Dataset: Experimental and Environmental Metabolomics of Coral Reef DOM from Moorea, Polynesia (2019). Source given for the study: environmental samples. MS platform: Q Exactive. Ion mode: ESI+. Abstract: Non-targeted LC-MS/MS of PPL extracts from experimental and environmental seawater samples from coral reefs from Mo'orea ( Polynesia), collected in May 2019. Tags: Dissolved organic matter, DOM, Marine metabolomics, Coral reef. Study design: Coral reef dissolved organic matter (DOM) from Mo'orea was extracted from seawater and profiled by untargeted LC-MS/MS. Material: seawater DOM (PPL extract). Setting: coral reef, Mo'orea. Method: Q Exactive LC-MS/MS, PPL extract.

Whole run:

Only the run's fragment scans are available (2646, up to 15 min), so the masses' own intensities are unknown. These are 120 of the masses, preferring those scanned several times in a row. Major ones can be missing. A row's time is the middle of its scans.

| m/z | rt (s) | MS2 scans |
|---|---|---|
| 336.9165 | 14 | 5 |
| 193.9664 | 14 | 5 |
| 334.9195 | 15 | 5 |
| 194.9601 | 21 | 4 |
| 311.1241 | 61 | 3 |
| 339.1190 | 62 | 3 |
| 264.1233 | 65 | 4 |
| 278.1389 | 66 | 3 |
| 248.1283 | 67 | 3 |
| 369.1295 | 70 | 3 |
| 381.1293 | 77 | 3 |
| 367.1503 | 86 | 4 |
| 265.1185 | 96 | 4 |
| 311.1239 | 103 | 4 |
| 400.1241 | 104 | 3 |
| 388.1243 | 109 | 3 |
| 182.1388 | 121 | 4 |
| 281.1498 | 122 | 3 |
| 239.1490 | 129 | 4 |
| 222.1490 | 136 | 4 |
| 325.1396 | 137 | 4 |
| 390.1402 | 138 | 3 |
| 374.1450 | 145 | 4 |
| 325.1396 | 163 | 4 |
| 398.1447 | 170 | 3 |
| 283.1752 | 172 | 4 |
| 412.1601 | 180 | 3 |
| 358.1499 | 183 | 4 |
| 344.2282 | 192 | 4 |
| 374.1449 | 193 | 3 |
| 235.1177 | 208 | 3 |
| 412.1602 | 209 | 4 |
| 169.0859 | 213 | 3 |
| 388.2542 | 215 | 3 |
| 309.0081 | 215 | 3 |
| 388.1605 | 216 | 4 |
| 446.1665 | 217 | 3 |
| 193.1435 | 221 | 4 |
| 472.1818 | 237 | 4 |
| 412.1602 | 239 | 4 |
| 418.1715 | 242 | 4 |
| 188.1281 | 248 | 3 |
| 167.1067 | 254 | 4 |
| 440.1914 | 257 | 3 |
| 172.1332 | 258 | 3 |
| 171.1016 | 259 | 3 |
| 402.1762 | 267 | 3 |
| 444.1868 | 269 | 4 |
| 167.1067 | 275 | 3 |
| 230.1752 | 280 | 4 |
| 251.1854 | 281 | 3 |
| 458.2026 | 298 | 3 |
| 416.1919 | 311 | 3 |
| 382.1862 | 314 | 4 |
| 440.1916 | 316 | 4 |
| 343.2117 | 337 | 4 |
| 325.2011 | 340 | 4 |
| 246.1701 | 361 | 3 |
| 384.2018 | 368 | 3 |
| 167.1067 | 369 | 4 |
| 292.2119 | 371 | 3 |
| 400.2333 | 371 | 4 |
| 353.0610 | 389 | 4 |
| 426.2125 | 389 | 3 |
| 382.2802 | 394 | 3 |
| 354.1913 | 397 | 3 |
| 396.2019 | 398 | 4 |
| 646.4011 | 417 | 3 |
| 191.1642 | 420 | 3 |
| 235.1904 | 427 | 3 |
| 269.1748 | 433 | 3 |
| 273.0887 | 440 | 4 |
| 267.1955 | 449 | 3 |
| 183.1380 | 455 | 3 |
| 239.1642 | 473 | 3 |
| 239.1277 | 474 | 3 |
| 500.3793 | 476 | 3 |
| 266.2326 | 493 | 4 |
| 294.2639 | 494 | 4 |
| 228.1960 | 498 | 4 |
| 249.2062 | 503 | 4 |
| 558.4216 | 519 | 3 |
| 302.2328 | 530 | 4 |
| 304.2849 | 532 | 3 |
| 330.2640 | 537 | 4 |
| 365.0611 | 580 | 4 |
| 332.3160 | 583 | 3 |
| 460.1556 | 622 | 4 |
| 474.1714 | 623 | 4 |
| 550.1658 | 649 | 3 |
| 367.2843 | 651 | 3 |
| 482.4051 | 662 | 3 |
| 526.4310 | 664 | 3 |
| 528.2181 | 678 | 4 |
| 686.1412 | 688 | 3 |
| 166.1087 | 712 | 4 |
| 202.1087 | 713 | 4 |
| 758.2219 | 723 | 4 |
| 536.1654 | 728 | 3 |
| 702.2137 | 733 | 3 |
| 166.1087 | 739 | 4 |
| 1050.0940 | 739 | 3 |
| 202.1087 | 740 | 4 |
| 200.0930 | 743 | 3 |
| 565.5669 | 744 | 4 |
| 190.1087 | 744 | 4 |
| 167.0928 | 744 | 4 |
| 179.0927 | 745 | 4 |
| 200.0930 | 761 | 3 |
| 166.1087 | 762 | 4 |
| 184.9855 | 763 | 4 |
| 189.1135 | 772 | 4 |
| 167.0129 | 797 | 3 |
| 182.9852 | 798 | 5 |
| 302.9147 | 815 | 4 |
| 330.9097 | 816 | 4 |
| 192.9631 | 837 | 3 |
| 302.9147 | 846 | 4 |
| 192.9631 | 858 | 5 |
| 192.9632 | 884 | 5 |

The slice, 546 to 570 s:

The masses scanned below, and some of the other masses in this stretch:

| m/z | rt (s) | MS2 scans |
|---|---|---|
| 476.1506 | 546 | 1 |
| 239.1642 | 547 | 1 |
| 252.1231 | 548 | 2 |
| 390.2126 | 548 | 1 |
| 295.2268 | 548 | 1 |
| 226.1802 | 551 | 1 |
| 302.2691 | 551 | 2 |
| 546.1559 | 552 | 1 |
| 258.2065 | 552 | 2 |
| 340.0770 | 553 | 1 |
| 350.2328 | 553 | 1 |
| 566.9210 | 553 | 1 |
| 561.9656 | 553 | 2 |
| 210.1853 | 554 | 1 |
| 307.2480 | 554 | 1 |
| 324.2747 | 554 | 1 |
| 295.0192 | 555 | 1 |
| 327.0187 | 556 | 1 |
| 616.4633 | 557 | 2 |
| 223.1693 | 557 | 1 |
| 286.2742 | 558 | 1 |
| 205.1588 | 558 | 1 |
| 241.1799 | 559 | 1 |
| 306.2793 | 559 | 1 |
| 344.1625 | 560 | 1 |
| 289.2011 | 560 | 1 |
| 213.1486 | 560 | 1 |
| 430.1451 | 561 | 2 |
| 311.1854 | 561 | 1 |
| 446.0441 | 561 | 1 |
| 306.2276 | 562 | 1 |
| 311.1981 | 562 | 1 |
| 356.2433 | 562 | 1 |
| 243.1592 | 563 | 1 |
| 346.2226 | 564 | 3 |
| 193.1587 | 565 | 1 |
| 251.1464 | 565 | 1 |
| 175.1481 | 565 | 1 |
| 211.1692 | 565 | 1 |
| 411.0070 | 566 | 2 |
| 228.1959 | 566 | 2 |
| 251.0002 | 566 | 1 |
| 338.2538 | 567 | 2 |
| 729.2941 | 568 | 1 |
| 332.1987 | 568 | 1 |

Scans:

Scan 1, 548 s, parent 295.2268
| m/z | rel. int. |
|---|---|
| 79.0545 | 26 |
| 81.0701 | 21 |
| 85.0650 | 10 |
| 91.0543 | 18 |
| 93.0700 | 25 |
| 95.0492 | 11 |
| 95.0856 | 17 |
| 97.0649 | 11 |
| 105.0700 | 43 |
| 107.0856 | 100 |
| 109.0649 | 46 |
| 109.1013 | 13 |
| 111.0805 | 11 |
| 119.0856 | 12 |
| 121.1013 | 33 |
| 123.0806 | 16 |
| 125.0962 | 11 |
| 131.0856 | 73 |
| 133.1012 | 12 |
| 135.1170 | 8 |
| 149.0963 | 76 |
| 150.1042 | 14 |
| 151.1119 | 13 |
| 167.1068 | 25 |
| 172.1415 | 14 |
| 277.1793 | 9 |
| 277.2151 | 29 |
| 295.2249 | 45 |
Level 3: related to FA 18:4;O, with +H2 (+2.0157 Da). (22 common, 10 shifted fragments) Likely C18H30O3, observed as [M+H]+. The formula is firmer than the structure.
Annotated peaks:
  79.0545: C6H7+
  81.0701: C6H9+
  85.0650: C5H9O+
  91.0543: C7H7+
  93.0700: C7H9+
  95.0492: C6H7O+
  95.0856: C7H11+
  97.0649: C6H9O+
  105.0700: C8H9+
  107.0856: C8H11+
  109.0649: C7H9O+
  109.1013: C8H13+
  111.0805: C7H11O+
  119.0856: C9H11+
  121.1013: C9H13+
  123.0806: C8H11O+
  125.0962: C8H13O+
  131.0856: C10H11+
  133.1012: C10H13+
  135.1170: C10H15+
  149.0963: C10H13O+
  150.1042: C10H14O+•
  151.1119: C10H15O+
  295.2249: precursor

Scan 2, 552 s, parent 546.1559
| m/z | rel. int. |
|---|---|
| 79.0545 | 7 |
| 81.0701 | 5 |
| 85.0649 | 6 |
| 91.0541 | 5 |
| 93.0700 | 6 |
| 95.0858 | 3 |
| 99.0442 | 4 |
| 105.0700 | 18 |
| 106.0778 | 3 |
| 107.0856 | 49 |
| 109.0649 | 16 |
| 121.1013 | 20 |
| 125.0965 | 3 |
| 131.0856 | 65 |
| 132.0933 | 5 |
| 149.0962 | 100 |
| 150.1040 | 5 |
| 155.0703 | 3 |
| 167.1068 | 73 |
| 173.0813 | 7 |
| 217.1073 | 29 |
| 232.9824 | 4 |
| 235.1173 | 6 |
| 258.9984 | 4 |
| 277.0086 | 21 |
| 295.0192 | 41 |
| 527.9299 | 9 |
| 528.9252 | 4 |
Candidate ion formulas, none certain: C28H29NNaO7S+, score 0.10. By mass alone: 173.0813 C8H13O4+, 167.1068 C10H15O2+, 149.0962 C10H13O+, 131.0856 C10H11+, 121.1013 C9H13+, 109.0649 C7H9O+, 107.0856 C8H11+, 105.0700 C8H9+, 93.0700 C7H9+, 85.0649 C5H9O+, 79.0545 C6H7+.

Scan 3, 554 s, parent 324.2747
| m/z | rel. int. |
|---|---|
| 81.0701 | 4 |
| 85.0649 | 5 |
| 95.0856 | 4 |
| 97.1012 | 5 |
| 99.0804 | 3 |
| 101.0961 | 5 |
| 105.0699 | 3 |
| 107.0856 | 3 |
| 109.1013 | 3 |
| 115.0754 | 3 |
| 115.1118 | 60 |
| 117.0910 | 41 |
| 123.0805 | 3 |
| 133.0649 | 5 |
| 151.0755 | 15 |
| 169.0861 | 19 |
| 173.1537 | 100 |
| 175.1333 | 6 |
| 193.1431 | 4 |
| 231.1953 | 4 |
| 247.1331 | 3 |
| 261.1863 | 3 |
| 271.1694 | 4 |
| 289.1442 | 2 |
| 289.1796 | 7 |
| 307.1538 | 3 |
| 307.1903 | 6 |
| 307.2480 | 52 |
Ion C16H38NO5+, likely [M+NH4]+ of C16H34O5; structure open. Estimated probability 0.96. Likely class: Organooxygen compounds.
Annotated peaks:
  85.0649: C5H9O+
  95.0856: C7H11+
  97.1012: C7H13+
  101.0961: C6H13O+
  115.1118: C7H15O+
  117.0910: C6H13O2+
  173.1537: C10H21O2+
  175.1333: C9H19O3+
  307.2480: C16H35O5+ (loss of NH3)
Chance of each structure for C16H34O5 [M+NH4]+:
  CCCCOCC(C)OCC(C)OCC(C)OCC(C)O (0.45)
  3-[3-[3-(3-butoxypropoxy)propoxy]propoxy]propan-1-ol, CCCCOCCCOCCCOCCCOCCCO (0.16)
  2-[2-[2-(2-butoxypropoxy)propoxy]propoxy]propan-1-ol, CCCCOC(C)COC(C)COC(C)COC(C)CO (0.04)
  other (0.35)

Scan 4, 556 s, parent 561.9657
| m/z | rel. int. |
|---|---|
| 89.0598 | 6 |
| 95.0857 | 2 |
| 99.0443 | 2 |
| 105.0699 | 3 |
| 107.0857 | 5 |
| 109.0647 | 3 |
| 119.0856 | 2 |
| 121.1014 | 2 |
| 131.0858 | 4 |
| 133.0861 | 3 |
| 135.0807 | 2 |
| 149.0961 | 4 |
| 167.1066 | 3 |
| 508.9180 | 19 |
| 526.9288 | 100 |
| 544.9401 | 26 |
Reads as inorganic or metal-containing ion. Estimated probability 0.80.

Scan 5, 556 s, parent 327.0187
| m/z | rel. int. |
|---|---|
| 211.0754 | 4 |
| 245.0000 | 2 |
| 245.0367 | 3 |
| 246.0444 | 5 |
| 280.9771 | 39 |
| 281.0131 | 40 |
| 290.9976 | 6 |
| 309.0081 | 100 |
Ion C15H13Cl2O4+, likely [M+H]+ of C15H12Cl2O4; structure open. Estimated probability 0.97. Likely class: Benzene and substituted derivatives.
Annotated peaks:
  280.9771: C13H7Cl2O3+ (loss of C2H6O)
  281.0131: C14H11Cl2O2+ (loss of CH2O2)
  290.9976: C15H9Cl2O2+ (loss of 2 H2O)
  309.0081: C15H11Cl2O3+ (loss of H2O)

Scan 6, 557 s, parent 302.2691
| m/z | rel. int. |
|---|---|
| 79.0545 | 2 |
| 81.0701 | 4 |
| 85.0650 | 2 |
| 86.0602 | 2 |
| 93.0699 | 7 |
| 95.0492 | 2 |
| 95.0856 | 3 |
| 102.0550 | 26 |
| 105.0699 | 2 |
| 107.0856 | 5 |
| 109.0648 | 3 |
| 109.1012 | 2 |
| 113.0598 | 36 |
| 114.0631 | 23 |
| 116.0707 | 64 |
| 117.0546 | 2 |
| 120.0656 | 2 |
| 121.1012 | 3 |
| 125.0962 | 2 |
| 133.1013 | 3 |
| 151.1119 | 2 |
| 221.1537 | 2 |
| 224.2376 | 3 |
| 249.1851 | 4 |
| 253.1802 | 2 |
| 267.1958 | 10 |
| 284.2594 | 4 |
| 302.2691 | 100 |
[M+H]+ of C17H35NO3; probably CCCCCCCCCCCCCNC(C(=O)O)C(C)O or a near isomer. Estimated probability 0.77.
Annotated peaks:
  81.0701: C6H9+
  93.0699: C7H9+
  95.0856: C7H11+
  102.0550: C4H8NO2+
  107.0856: C8H11+
  109.0648: C7H9O+
  113.0598: C6H9O2+
  116.0707: C5H10NO2+
  121.1012: C9H13+
  133.1013: C10H13+
  284.2594: C17H34NO2+ (loss of H2O)
  302.2691: precursor

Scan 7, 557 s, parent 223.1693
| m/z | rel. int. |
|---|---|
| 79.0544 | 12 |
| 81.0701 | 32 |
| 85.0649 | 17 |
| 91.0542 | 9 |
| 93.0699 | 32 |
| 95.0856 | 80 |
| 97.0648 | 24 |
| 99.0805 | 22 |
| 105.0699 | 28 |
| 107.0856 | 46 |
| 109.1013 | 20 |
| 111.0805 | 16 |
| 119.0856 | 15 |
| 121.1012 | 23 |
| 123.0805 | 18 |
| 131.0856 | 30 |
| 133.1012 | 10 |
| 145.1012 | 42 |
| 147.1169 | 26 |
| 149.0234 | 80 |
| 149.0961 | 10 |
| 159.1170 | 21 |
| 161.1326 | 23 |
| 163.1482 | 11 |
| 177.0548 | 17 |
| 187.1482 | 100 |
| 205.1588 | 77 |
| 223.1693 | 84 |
Ion C14H23O2+, likely [M+H]+ of C14H22O2; structure open. Estimated probability 0.75.
Annotated peaks:
  79.0544: C6H7+
  81.0701: C6H9+
  85.0649: C5H9O+
  91.0542: C7H7+
  93.0699: C7H9+
  95.0856: C7H11+
  97.0648: C6H9O+
  99.0805: C6H11O+
  105.0699: C8H9+
  107.0856: C8H11+
  109.1013: C8H13+
  111.0805: C7H11O+
  119.0856: C9H11+
  121.1012: C9H13+
  123.0805: C8H11O+
  133.1012: C10H13+ (loss of C4H10O2)
  145.1012: C11H13+
  147.1169: C11H15+ (loss of C3H8O2)
  149.0961: C10H13O+ (loss of C4H10O)
  159.1170: C12H15+
  161.1326: C12H17+ (loss of C2H6O2)
  163.1482: C12H19+ (loss of C2H4O2)
  187.1482: C14H19+ (loss of 2 H2O)
  205.1588: C14H21O+ (loss of H2O)
  223.1693: precursor

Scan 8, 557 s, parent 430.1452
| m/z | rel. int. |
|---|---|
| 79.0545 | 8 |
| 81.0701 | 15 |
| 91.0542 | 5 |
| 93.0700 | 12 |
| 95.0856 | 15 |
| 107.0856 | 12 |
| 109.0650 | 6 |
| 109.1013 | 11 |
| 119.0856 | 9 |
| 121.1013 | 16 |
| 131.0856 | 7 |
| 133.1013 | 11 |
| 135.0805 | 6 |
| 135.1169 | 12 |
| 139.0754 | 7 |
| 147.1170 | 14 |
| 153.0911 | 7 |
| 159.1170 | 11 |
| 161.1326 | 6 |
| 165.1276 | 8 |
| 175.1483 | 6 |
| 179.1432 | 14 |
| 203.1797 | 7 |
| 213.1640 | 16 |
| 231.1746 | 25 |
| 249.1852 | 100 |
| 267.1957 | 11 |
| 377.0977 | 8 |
Candidate ion formulas, none certain: C20H29ClNO5S+, score 0.08. By mass alone: 165.1276 C11H17O+, 161.1326 C12H17+, 159.1170 C12H15+, 153.0911 C9H13O2+, 147.1170 C11H15+, 139.0754 C8H11O2+, 135.1169 C10H15+, 135.0805 C9H11O+, 133.1013 C10H13+, 131.0856 C10H11+, 121.1013 C9H13+, 119.0856 C9H11+, 109.1013 C8H13+, 109.0650 C7H9O+, 107.0856 C8H11+, 95.0856 C7H11+, 93.0700 C7H9+, 91.0542 C7H7+, 81.0701 C6H9+, 79.0545 C6H7+.

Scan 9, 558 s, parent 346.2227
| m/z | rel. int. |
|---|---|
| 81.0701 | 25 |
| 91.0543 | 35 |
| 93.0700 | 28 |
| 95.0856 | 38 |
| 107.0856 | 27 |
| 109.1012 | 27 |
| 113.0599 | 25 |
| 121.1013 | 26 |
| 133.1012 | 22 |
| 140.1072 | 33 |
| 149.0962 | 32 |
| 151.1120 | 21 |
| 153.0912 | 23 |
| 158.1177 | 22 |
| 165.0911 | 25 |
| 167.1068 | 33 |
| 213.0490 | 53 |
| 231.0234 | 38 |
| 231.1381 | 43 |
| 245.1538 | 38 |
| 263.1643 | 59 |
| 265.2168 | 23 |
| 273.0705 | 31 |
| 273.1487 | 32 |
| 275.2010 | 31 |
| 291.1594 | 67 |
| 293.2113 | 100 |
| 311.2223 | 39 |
Ion formula C17H32NO6+; adduct and structure open. A better scan would help confirm this. Estimated probability 0.95.
Annotated peaks:
  81.0701: C6H9+
  91.0543: C7H7+
  93.0700: C7H9+
  95.0856: C7H11+
  107.0856: C8H11+
  109.1012: C8H13+
  113.0599: C6H9O2+
  121.1013: C9H13+
  133.1012: C10H13+
  149.0962: C10H13O+
  151.1120: C10H15O+
  153.0912: C9H13O2+
  158.1177: C8H16NO2+
  165.0911: C10H13O2+
  167.1068: C10H15O2+
  231.1381: C15H19O2+
  245.1538: C16H21O2+
  263.1643: C16H23O3+

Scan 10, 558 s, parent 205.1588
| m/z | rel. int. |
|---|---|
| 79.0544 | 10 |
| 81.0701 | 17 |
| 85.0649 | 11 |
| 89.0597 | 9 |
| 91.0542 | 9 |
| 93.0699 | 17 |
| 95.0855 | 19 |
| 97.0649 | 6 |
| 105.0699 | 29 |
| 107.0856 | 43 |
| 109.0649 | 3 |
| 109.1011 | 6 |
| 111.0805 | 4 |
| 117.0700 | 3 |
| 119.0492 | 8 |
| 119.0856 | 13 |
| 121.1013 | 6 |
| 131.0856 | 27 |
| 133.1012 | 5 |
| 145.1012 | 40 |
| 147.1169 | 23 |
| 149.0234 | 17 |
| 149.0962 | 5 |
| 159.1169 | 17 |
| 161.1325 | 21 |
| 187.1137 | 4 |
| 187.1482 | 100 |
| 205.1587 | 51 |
Appears at about the same time as scan 7, and the two masses fit one molecule, C14H22O2, as [M+H]+ there and [M+H-H2O]+ here. The ion is then C14H21O+.
Annotated peaks:
  79.0544: C6H7+
  81.0701: C6H9+
  85.0649: C5H9O+
  91.0542: C7H7+
  93.0699: C7H9+
  95.0855: C7H11+
  97.0649: C6H9O+
  105.0699: C8H9+
  107.0856: C8H11+ (loss of C6H10O)
  109.1011: C8H13+ (loss of C6H8O)
  111.0805: C7H11O+ (loss of C7H10)
  119.0492: C8H7O+ (loss of C6H14)
  119.0856: C9H11+ (loss of C5H10O)
  121.1013: C9H13+ (loss of C5H8O)
  131.0856: C10H11+ (loss of C4H10O)
  133.1012: C10H13+ (loss of C4H8O)
  145.1012: C11H13+ (loss of C3H8O)
  147.1169: C11H15+ (loss of C3H6O)
  149.0962: C10H13O+ (loss of C4H8)
  159.1169: C12H15+ (loss of C2H6O)
  161.1325: C12H17+ (loss of C2H4O)
  187.1482: C14H19+ (loss of H2O)
  205.1587: precursor

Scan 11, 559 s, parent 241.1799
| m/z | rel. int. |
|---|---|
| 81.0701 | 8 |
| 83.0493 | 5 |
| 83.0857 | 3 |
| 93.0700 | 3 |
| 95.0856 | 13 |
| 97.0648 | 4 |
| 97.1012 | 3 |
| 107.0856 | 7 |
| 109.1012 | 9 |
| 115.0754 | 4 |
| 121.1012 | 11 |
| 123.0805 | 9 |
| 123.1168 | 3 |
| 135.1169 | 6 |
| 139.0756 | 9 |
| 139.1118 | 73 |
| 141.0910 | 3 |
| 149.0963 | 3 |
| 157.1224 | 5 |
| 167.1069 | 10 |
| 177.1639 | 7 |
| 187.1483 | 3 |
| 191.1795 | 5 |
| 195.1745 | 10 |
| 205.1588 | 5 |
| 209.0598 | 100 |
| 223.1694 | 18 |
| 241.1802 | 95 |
Ion C14H25O3+, likely [M+H]+ of C14H24O3; structure open. Estimated probability 0.86.
Annotated peaks:
  81.0701: C6H9+
  83.0493: C5H7O+
  95.0856: C7H11+
  107.0856: C8H11+
  109.1012: C8H13+
  121.1012: C9H13+
  123.0805: C8H11O+
  135.1169: C10H15+
  139.0756: C8H11O2+
  139.1118: C9H15O+
  157.1224: C9H17O2+ (loss of C5H8O)
  167.1069: C10H15O2+ (loss of C4H10O)
  177.1639: C13H21+ (loss of CH2O2 + H2O)
  195.1745: C13H23O+ (loss of CH2O2)
  205.1588: C14H21O+ (loss of 2 H2O)
  223.1694: C14H23O2+ (loss of H2O)
  241.1802: precursor

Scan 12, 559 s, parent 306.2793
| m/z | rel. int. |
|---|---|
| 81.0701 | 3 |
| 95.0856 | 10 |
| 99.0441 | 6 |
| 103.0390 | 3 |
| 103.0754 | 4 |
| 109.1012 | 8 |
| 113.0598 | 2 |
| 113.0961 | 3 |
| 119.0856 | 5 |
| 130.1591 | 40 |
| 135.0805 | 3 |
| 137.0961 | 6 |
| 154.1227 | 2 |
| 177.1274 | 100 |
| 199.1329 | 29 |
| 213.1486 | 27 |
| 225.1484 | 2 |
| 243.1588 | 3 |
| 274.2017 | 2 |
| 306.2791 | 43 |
Ion C20H36NO+, likely [M+H]+ of C20H35NO; structure open. Estimated probability 0.83.
Annotated peaks:
  95.0856: C7H11+
  109.1012: C8H13+
  119.0856: C9H11+
  130.1591: C8H20N+
  137.0961: C9H13O+
  177.1274: C12H17O+
  306.2791: precursor
Chance of each structure for C20H35NO [M+H]+:
  2-tert-butyl-6-[(dibutylamino)methyl]-4-methylphenol, CCCCN(CCCC)Cc1cc(C)cc(C(C)(C)C)c1O (0.10)
  other (0.90)

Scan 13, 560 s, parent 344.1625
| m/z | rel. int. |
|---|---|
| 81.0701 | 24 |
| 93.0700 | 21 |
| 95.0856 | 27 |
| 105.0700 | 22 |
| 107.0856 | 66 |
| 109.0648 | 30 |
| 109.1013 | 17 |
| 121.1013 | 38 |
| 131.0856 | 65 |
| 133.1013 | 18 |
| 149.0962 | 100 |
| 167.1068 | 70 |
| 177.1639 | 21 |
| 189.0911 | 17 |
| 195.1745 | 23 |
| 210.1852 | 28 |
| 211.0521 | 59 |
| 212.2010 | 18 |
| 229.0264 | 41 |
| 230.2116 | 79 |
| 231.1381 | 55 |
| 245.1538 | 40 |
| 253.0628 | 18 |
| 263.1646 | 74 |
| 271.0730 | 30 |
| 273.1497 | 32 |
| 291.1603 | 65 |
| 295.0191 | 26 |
By mass alone: 167.1068 C10H15O2+, 149.0962 C10H13O+, 133.1013 C10H13+, 131.0856 C10H11+, 121.1013 C9H13+, 109.1013 C8H13+, 109.0648 C7H9O+, 107.0856 C8H11+, 105.0700 C8H9+, 95.0856 C7H11+, 93.0700 C7H9+, 81.0701 C6H9+.

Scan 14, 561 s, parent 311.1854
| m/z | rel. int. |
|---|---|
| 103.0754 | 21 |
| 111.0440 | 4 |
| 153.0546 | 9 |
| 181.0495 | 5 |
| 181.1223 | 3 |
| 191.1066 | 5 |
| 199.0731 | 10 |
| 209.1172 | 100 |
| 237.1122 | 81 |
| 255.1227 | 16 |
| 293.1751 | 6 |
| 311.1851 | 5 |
Ion formula probably C17H27O5+. Estimated probability 0.83.
Annotated peaks:
  103.0754: C5H11O2+
  111.0440: C6H7O2+
  153.0546: C8H9O3+
  181.0495: C9H9O4+
  191.1066: C12H15O2+
  209.1172: C12H17O3+
  237.1122: C13H17O4+ (loss of C4H10O)
  255.1227: C13H19O5+ (loss of C4H8)
  293.1751: C17H25O4+ (loss of H2O)
  311.1851: precursor

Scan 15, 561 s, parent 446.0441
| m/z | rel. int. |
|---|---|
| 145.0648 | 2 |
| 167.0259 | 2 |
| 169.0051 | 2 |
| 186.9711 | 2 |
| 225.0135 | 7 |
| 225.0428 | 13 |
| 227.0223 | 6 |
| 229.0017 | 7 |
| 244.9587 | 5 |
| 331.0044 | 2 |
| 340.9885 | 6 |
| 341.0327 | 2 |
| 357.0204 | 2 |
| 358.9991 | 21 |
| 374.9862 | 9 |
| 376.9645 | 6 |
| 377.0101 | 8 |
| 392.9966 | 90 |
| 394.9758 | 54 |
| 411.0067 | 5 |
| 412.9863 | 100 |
Reads as metal adduct ion. Estimated probability 0.50.

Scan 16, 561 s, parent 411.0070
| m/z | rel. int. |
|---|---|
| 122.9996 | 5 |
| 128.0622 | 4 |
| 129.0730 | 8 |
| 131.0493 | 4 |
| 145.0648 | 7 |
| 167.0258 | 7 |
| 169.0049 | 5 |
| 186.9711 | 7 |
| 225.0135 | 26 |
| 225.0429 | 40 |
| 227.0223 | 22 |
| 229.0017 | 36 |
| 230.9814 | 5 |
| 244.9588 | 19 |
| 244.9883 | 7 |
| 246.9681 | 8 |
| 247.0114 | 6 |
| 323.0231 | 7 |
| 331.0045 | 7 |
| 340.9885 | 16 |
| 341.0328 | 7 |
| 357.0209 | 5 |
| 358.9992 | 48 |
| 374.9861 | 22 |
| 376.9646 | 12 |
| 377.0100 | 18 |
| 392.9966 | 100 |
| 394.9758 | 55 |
Losses from the precursor: H2O to 392.9966, 2 H2O to 374.9861.

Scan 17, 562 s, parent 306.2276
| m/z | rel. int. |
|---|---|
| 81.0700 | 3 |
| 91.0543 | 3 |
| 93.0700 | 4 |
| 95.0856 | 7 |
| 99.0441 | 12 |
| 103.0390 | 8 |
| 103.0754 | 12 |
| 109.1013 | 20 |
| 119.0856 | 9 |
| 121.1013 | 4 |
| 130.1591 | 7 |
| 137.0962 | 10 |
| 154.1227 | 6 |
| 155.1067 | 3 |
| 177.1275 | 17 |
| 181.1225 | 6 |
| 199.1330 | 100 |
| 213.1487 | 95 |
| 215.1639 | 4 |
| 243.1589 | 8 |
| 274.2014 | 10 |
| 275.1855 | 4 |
Ion formula C15H32NO5+; adduct and structure open. This ion alone may not settle the call. Estimated probability 0.94.
Annotated peaks:
  95.0856: C7H11+
  99.0441: C5H7O2+
  103.0390: C4H7O3+
  103.0754: C5H11O2+
  109.1013: C8H13+
  119.0856: C9H11+
  121.1013: C9H13+
  137.0962: C9H13O+
  154.1227: C9H16NO+
  177.1275: C12H17O+
  213.1487: C12H21O3+
  243.1589: C13H23O4+
  274.2014: C14H28NO4+ (loss of CH4O)

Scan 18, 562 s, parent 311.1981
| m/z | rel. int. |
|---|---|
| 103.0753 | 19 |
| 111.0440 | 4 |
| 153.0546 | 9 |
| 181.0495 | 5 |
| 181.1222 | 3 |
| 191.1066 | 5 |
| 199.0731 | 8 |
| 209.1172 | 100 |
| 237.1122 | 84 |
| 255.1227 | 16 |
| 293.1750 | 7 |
By mass alone: 153.0546 C8H9O3+, 103.0753 C5H11O2+.

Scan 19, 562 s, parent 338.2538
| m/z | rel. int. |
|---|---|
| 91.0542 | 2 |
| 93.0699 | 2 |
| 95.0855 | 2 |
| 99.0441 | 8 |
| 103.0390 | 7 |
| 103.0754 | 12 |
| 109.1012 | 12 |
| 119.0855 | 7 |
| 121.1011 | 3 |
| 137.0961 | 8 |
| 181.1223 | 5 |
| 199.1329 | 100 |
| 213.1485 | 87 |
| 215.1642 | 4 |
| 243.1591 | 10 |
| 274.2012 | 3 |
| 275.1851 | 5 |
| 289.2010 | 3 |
Ion C16H36NO6+, likely [M+NH4]+ of C16H32O6; structure open. Some main peaks are unassigned, so the spectrum may be mixed.

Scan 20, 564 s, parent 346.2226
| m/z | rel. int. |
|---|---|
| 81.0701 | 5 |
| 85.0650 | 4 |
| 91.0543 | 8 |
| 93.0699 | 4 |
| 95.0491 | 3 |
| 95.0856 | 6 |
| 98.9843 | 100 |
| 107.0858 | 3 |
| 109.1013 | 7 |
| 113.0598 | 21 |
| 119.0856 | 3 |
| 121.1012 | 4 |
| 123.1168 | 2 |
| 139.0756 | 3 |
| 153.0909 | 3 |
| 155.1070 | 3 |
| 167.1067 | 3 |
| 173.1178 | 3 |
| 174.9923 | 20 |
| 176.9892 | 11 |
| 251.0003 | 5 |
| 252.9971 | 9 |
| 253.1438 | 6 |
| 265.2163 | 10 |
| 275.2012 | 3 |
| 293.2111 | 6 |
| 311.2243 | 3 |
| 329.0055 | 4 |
Ion formula C17H32NO6+; adduct and structure open. A better scan would help confirm this. Some main peaks are unassigned, so the spectrum may be mixed.

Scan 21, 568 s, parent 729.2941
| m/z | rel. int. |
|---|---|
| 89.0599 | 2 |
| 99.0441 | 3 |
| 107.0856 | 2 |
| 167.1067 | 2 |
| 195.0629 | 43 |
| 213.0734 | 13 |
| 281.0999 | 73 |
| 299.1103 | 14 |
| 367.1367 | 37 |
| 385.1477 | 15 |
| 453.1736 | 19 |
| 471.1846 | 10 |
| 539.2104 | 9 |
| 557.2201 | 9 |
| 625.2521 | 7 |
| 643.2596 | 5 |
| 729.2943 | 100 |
Ion C32H50NaO17+, likely [M+Na]+ of C32H50O17; structure open. Estimated probability 0.99. Likely class: Carboxylic acids and derivatives.
Annotated peaks:
  99.0441: C5H7O2+
  195.0629: C8H12NaO4+
  213.0734: C8H14NaO5+
  281.0999: C12H18NaO6+
  299.1103: C12H20NaO7+
  367.1367: C16H24NaO8+
  385.1477: C16H26NaO9+
  453.1736: C20H30NaO10+
  471.1846: C20H32NaO11+
  539.2104: C24H36NaO12+
  557.2201: C24H38NaO13+
  729.2943: precursor
Chance of each structure for C32H50O17 [M+Na]+:
  CC(O)CC(=O)OC(C)CC(=O)OC(C)CC(=O)OC(C)CC(=O)OC(C)CC(=O)OC(C)CC(=O)OC(C)CC(=O)OC(C)CC(=O)O (in silico) (0.23)
  other (0.77)

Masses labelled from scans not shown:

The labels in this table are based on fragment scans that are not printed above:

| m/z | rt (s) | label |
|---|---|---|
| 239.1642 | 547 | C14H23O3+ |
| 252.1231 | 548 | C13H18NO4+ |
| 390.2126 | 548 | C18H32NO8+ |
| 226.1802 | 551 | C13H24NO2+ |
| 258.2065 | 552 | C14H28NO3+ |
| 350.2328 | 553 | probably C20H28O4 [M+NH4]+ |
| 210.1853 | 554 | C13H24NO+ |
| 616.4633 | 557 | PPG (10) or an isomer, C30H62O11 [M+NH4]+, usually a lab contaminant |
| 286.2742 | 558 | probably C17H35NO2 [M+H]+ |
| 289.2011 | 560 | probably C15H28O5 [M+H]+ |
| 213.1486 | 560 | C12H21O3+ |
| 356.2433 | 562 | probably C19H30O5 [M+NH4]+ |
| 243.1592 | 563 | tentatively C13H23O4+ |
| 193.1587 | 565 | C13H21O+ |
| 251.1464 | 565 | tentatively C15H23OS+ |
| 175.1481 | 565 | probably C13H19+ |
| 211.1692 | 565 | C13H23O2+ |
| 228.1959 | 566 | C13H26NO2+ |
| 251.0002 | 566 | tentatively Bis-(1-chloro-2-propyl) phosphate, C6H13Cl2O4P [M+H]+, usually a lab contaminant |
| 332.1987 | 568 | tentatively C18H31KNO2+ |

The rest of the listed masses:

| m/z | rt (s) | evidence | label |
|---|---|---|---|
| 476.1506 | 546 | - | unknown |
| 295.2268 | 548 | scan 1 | probably C18H30O3 [M+H]+ |
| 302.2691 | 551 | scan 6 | likely CCCCCCCCCCCCCNC(C(=O)O)C(C)O or an isomer, C17H35NO3 [M+H]+ |
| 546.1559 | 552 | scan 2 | unknown |
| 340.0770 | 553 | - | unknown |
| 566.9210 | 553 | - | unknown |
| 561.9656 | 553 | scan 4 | probably an inorganic or metal-containing ion |
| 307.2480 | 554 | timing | probably [M+H]+ of the molecule that gives 324.2747 (C16H34O5) |
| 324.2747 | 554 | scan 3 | probably C16H34O5 [M+NH4]+ |
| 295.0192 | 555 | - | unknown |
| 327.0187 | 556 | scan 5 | probably C15H12Cl2O4 [M+H]+ |
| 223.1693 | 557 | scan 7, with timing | probably [M+H-H2O]+ of the molecule that gives 241.1799 (C14H24O3) |
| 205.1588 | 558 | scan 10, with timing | probably [M+H-2H2O]+ of the molecule that gives 241.1799 (C14H24O3) |
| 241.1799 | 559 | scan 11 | probably C14H24O3 [M+H]+ |
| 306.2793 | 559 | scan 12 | probably C20H35NO [M+H]+ |
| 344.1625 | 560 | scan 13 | unknown |
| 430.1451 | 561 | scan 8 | unknown |
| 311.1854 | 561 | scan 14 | tentatively C17H27O5+ |
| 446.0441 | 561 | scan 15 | probably a metal adduct ion |
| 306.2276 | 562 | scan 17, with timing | probably [M+NH4]+ of the molecule that gives 289.2011 (C15H28O5) |
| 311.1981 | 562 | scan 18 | unknown |
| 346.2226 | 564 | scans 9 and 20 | probably C17H32NO6+ |
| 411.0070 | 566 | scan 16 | unknown |
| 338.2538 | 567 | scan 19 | probably C16H32O6 [M+NH4]+ (the spectrum may be mixed) |
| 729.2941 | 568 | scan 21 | probably C32H50O17 [M+Na]+ |

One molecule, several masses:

- At 554 s, 2 masses probably come from one molecule, C16H34O5: 324.2747 [M+NH4]+ and 307.2480 [M+H]+.
- At 559 s, 3 masses probably come from one molecule, C14H24O3: 241.1799 [M+H]+, 223.1693 [M+H-H2O]+ and 205.1588 [M+H-2H2O]+.
- At 560 s, 2 masses probably come from one molecule, C15H28O5: 289.2011 [M+H]+ and 306.2276 [M+NH4]+.